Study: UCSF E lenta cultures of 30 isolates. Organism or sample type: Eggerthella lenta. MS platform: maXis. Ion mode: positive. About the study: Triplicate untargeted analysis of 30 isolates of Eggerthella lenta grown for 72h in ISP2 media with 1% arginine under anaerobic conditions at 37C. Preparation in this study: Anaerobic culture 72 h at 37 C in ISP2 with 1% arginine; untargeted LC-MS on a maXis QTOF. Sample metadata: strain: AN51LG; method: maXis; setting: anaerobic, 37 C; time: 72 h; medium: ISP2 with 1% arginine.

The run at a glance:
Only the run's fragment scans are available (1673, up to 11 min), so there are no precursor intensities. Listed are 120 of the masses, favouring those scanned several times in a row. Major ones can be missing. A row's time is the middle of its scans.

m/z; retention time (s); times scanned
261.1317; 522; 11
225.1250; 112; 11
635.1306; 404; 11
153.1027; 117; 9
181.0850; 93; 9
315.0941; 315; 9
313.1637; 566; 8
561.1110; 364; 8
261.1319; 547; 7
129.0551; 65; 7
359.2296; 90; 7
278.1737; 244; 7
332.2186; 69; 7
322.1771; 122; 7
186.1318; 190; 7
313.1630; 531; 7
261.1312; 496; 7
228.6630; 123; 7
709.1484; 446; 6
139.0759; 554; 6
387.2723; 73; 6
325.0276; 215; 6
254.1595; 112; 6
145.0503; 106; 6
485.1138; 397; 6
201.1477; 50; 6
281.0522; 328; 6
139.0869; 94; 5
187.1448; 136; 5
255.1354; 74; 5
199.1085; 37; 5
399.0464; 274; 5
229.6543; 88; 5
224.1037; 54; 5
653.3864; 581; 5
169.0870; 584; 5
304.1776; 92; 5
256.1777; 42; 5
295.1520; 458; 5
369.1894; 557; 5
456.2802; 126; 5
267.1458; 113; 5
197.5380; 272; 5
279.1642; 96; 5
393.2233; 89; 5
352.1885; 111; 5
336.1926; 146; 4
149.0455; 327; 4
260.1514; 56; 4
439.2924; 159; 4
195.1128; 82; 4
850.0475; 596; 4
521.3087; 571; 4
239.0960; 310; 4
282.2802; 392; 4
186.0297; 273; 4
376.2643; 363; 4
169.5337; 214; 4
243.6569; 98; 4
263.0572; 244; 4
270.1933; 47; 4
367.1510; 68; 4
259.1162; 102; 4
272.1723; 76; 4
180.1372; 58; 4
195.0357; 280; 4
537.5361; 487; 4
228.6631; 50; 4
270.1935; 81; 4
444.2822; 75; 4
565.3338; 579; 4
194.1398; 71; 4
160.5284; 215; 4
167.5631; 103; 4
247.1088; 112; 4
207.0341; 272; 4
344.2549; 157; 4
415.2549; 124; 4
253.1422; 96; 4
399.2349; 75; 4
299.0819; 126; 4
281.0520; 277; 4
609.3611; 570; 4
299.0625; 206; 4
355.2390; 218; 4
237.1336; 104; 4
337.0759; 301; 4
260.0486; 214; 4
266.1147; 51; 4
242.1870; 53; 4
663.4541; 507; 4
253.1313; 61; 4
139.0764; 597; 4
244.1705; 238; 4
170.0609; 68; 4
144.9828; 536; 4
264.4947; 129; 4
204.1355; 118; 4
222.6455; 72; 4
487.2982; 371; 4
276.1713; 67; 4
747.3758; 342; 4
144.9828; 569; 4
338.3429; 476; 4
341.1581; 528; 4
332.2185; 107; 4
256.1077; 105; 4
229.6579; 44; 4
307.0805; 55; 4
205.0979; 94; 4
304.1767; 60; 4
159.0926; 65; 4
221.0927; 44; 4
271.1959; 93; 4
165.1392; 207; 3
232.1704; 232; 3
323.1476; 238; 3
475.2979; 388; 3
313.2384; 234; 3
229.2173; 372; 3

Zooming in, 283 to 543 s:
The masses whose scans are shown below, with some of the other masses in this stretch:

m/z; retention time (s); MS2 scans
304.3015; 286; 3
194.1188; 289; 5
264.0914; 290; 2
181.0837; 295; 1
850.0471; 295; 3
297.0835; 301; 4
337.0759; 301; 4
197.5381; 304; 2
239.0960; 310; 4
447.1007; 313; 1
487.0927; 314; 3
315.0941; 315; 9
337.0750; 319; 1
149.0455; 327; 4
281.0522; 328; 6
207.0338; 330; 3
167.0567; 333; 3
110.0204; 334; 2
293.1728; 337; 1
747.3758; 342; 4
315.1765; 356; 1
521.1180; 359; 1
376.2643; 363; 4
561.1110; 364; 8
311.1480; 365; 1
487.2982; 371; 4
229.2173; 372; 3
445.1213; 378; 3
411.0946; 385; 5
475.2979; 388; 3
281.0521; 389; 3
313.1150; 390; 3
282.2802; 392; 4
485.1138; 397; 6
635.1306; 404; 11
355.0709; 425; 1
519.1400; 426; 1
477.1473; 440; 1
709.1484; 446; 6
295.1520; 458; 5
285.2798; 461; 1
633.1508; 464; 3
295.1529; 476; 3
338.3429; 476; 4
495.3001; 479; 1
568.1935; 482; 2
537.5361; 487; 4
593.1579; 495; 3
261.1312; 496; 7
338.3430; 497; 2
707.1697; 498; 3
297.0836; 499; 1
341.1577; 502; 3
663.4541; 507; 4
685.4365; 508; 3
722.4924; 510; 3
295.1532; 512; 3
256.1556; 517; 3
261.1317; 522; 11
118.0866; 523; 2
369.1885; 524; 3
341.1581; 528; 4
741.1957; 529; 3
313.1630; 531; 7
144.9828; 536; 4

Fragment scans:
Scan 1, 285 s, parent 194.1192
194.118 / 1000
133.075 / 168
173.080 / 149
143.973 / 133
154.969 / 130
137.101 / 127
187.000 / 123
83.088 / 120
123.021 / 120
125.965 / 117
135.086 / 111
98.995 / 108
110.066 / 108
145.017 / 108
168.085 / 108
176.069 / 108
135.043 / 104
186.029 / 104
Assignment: Ion formula probably C11H16NO2+. This scan alone may not settle the call. Much of the strong signal is not assigned to this ion.

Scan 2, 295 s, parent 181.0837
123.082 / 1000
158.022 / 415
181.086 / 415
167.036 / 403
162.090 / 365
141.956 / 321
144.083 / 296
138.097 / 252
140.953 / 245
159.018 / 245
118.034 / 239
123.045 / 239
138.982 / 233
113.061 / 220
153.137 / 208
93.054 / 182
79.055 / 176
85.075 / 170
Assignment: Ion formula probably C8H14NaO3+. The call may need more than this one scan.

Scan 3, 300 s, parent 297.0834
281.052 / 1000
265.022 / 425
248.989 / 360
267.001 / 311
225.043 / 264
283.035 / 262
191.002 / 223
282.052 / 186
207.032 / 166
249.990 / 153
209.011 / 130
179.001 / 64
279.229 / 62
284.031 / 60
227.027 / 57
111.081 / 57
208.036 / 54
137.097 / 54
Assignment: Likely siloxane background ion. This scan alone may not settle the call. (p = 0.93)

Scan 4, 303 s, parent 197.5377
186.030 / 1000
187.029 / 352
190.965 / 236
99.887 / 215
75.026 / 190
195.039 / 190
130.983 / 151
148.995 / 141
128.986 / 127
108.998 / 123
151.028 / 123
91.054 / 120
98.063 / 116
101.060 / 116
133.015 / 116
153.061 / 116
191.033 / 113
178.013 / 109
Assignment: No confident formula. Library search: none.

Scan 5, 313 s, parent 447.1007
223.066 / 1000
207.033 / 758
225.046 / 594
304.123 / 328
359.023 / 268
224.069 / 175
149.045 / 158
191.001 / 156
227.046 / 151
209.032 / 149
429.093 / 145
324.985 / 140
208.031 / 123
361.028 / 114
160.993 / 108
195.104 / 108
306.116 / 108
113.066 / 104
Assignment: Likely siloxane background ion. This scan alone may not settle the call. (p = 0.93)

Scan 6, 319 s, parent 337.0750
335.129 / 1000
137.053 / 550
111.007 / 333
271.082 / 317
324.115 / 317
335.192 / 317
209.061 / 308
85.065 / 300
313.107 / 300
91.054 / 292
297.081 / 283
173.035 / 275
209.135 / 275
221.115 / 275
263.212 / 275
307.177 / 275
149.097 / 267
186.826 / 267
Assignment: Small ions: 149.097 C10H13O+, 91.054 C7H7+. No confident formula. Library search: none.

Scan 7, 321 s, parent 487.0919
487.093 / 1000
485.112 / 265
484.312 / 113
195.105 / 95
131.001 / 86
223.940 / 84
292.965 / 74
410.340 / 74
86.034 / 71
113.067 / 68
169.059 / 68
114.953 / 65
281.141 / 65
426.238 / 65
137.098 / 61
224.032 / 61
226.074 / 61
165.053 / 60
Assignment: No confident formula. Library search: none.

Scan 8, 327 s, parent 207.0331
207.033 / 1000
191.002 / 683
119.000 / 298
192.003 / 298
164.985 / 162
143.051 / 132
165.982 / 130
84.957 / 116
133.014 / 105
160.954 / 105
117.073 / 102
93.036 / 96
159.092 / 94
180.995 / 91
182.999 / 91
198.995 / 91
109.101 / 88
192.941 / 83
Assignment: No confident formula. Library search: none.

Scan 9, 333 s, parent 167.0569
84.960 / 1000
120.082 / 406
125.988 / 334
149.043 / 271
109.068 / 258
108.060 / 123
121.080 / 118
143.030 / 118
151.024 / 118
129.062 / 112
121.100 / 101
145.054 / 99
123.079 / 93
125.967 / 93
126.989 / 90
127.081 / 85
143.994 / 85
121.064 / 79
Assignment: Ion formula probably C6H7N4O2+. The call may need more than this one scan. Much of the strong signal is not assigned to this ion.

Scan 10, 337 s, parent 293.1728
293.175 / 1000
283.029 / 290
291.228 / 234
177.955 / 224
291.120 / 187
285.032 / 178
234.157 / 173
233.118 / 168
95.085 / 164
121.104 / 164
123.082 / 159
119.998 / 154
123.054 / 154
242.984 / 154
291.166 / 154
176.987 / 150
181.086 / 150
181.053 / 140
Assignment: Ion formula probably C15H26NaO4+. This scan alone may not settle the call. Much of the strong signal is not assigned to this ion.

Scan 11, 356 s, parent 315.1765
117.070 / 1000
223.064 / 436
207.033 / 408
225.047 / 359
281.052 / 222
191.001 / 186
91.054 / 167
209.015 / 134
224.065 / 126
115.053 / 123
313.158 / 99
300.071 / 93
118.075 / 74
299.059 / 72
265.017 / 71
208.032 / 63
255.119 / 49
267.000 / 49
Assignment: Likely metal adduct ion. (p = 0.62)

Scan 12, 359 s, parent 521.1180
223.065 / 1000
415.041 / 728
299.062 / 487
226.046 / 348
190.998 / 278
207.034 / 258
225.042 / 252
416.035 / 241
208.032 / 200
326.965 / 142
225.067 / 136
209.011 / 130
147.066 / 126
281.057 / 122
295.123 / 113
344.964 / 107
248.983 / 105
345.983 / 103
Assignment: No confident formula. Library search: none.

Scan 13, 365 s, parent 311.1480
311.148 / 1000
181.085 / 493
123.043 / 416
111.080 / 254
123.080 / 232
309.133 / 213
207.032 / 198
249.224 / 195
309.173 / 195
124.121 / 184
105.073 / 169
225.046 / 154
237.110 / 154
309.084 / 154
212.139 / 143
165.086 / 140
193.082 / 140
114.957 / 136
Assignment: Ion formula probably C14H24NaO6+. The call may need more than this one scan.

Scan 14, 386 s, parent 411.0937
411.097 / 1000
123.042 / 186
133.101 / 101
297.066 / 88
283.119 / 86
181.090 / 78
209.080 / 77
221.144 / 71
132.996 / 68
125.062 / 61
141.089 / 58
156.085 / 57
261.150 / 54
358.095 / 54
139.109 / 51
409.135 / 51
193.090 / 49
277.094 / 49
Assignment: Ion formula probably C20H15F3N2NaO3+. Another ion of the same compound would help confirm this.

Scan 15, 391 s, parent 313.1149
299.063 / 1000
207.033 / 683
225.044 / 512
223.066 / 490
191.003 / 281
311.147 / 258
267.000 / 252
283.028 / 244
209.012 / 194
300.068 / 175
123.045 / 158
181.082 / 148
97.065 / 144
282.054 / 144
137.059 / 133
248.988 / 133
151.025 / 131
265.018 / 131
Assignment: No confident formula. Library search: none.

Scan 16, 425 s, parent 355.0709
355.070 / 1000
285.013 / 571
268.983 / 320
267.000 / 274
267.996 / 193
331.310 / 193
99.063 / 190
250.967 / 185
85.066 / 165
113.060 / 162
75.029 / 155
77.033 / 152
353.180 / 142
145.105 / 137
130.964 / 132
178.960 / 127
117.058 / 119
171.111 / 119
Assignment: Small ions: 85.066 C5H9O+. No confident formula. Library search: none.

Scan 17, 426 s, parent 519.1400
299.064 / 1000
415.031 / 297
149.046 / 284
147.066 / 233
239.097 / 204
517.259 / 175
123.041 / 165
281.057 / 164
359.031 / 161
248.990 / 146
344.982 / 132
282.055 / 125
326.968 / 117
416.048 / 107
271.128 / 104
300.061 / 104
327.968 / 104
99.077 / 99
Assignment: Likely siloxane background ion. (p = 0.95)

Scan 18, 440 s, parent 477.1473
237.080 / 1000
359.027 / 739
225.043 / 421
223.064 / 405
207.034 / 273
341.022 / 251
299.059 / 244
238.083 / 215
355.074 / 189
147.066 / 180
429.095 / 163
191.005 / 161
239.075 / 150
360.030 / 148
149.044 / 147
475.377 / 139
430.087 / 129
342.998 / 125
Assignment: Likely siloxane background ion. (p = 0.95)

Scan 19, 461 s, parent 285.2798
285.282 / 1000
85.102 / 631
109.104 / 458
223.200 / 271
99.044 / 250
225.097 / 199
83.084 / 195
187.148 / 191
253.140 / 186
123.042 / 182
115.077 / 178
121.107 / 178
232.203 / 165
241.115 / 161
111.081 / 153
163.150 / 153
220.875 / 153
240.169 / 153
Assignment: Small ions: 85.102 C6H13+. No confident formula. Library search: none.

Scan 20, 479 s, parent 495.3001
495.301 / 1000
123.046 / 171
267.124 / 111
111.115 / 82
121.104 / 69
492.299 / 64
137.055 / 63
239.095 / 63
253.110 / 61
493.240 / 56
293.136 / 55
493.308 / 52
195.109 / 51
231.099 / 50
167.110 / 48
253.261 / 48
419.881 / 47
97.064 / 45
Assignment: The ion is C29H45NaO3P+. Another ion of the same compound would help confirm this.

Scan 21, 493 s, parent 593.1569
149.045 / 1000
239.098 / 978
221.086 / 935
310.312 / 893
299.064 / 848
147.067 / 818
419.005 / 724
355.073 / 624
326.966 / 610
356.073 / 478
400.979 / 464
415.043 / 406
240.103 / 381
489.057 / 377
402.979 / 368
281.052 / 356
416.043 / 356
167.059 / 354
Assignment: No confident formula. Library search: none.

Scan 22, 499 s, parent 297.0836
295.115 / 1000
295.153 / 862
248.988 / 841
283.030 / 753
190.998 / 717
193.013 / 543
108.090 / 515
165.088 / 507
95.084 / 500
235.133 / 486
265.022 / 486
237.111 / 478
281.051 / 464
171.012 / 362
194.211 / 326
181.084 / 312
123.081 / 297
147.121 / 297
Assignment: Ion formula probably C12H13F3N2NaO2+. This scan alone may not settle the call.

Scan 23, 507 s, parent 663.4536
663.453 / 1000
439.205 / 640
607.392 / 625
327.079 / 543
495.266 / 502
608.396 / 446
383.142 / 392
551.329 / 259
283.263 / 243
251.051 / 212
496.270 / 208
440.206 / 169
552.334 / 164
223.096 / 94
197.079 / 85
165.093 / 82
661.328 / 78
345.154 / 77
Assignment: C42H63O4P, [M+H]+: Tris(2,4-di-tert-butylphenyl)phosphate or an isomer (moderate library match). CC(C)(C)c1ccc(OP(=O)(Oc2ccc(C(C)(C)C)cc2C(C)(C)C)Oc2ccc(C(C)(C)C)cc2C(C)(C)C)c(C(C)(C)C)c1.
Peak formulas, by exact mass:
607.392 = C38H56O4P+
551.329 = C34H48O4P+
495.266 = C30H40O4P+
439.205 = C26H32O4P+
383.142 = C22H24O4P+
327.079 = C18H16O4P+

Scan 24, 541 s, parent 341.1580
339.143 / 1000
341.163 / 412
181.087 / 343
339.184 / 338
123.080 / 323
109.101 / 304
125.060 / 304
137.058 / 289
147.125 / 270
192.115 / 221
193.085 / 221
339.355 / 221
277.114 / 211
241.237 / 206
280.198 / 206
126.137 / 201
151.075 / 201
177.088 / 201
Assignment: Ion formula probably C16H22N4NaO3+. Another ion of the same compound would help confirm this.

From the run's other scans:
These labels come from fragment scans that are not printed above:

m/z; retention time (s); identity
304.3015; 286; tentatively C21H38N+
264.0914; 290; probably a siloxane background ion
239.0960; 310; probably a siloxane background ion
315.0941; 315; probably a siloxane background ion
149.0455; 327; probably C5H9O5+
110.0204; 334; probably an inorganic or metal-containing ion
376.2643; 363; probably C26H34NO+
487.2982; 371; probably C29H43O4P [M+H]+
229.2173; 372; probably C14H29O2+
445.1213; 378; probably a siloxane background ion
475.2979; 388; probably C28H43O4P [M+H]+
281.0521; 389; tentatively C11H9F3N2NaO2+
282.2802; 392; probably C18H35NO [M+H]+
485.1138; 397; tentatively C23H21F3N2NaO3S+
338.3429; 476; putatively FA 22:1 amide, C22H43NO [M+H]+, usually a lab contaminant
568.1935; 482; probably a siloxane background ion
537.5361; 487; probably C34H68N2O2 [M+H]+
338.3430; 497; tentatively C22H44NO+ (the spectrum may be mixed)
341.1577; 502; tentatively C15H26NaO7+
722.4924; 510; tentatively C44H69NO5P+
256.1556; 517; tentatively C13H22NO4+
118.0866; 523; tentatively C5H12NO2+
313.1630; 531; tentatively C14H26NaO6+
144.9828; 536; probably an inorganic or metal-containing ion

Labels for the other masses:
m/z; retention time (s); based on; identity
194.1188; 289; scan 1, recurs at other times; tentatively C11H16NO2+ (the spectrum may be mixed) (perhaps background, or a peak's tail)
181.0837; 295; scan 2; tentatively C8H14NaO3+
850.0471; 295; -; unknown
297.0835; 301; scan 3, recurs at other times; probably a siloxane background ion (perhaps background, or a peak's tail)
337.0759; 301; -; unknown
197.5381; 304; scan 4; unknown
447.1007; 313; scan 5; probably a siloxane background ion
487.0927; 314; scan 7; unknown
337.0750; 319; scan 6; unknown
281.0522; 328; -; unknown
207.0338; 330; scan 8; unknown
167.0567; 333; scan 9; tentatively C6H7N4O2+ (the spectrum may be mixed)
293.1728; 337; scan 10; tentatively C15H26NaO4+ (the spectrum may be mixed)
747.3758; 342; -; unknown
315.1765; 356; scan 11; probably a metal adduct ion
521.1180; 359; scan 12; unknown
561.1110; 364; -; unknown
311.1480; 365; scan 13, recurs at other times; tentatively C14H24NaO6+ (perhaps background, or a peak's tail)
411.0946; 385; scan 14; tentatively C20H15F3N2NaO3+
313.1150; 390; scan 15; unknown
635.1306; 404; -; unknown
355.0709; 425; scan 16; unknown
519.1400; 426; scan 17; probably a siloxane background ion
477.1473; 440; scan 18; probably a siloxane background ion
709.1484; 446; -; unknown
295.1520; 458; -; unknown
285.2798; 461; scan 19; unknown
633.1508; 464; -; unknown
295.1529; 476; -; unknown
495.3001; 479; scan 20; probably C29H45NaO3P+
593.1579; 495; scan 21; unknown
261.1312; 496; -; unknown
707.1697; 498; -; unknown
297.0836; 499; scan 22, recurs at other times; tentatively C12H13F3N2NaO2+ (perhaps background, or a peak's tail)
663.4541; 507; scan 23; tentatively Tris(2,4-di-tert-butylphenyl)phosphate or an isomer, C42H63O4P [M+H]+, usually a lab contaminant
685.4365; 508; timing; probably [M+Na]+ of the molecule that gives 663.4541 (tentatively Tris(2,4-di-tert-butylphenyl)phosphate or an isomer), usually a lab contaminant
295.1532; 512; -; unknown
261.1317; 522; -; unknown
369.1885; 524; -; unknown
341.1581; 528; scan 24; tentatively C16H22N4NaO3+
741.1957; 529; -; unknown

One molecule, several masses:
- At 507 s, 2 masses probably come from one molecule, tentatively Tris(2,4-di-tert-butylphenyl)phosphate or an isomer (C42H63O4P), usually a lab contaminant: 663.4541 [M+H]+ and 685.4365 [M+Na]+.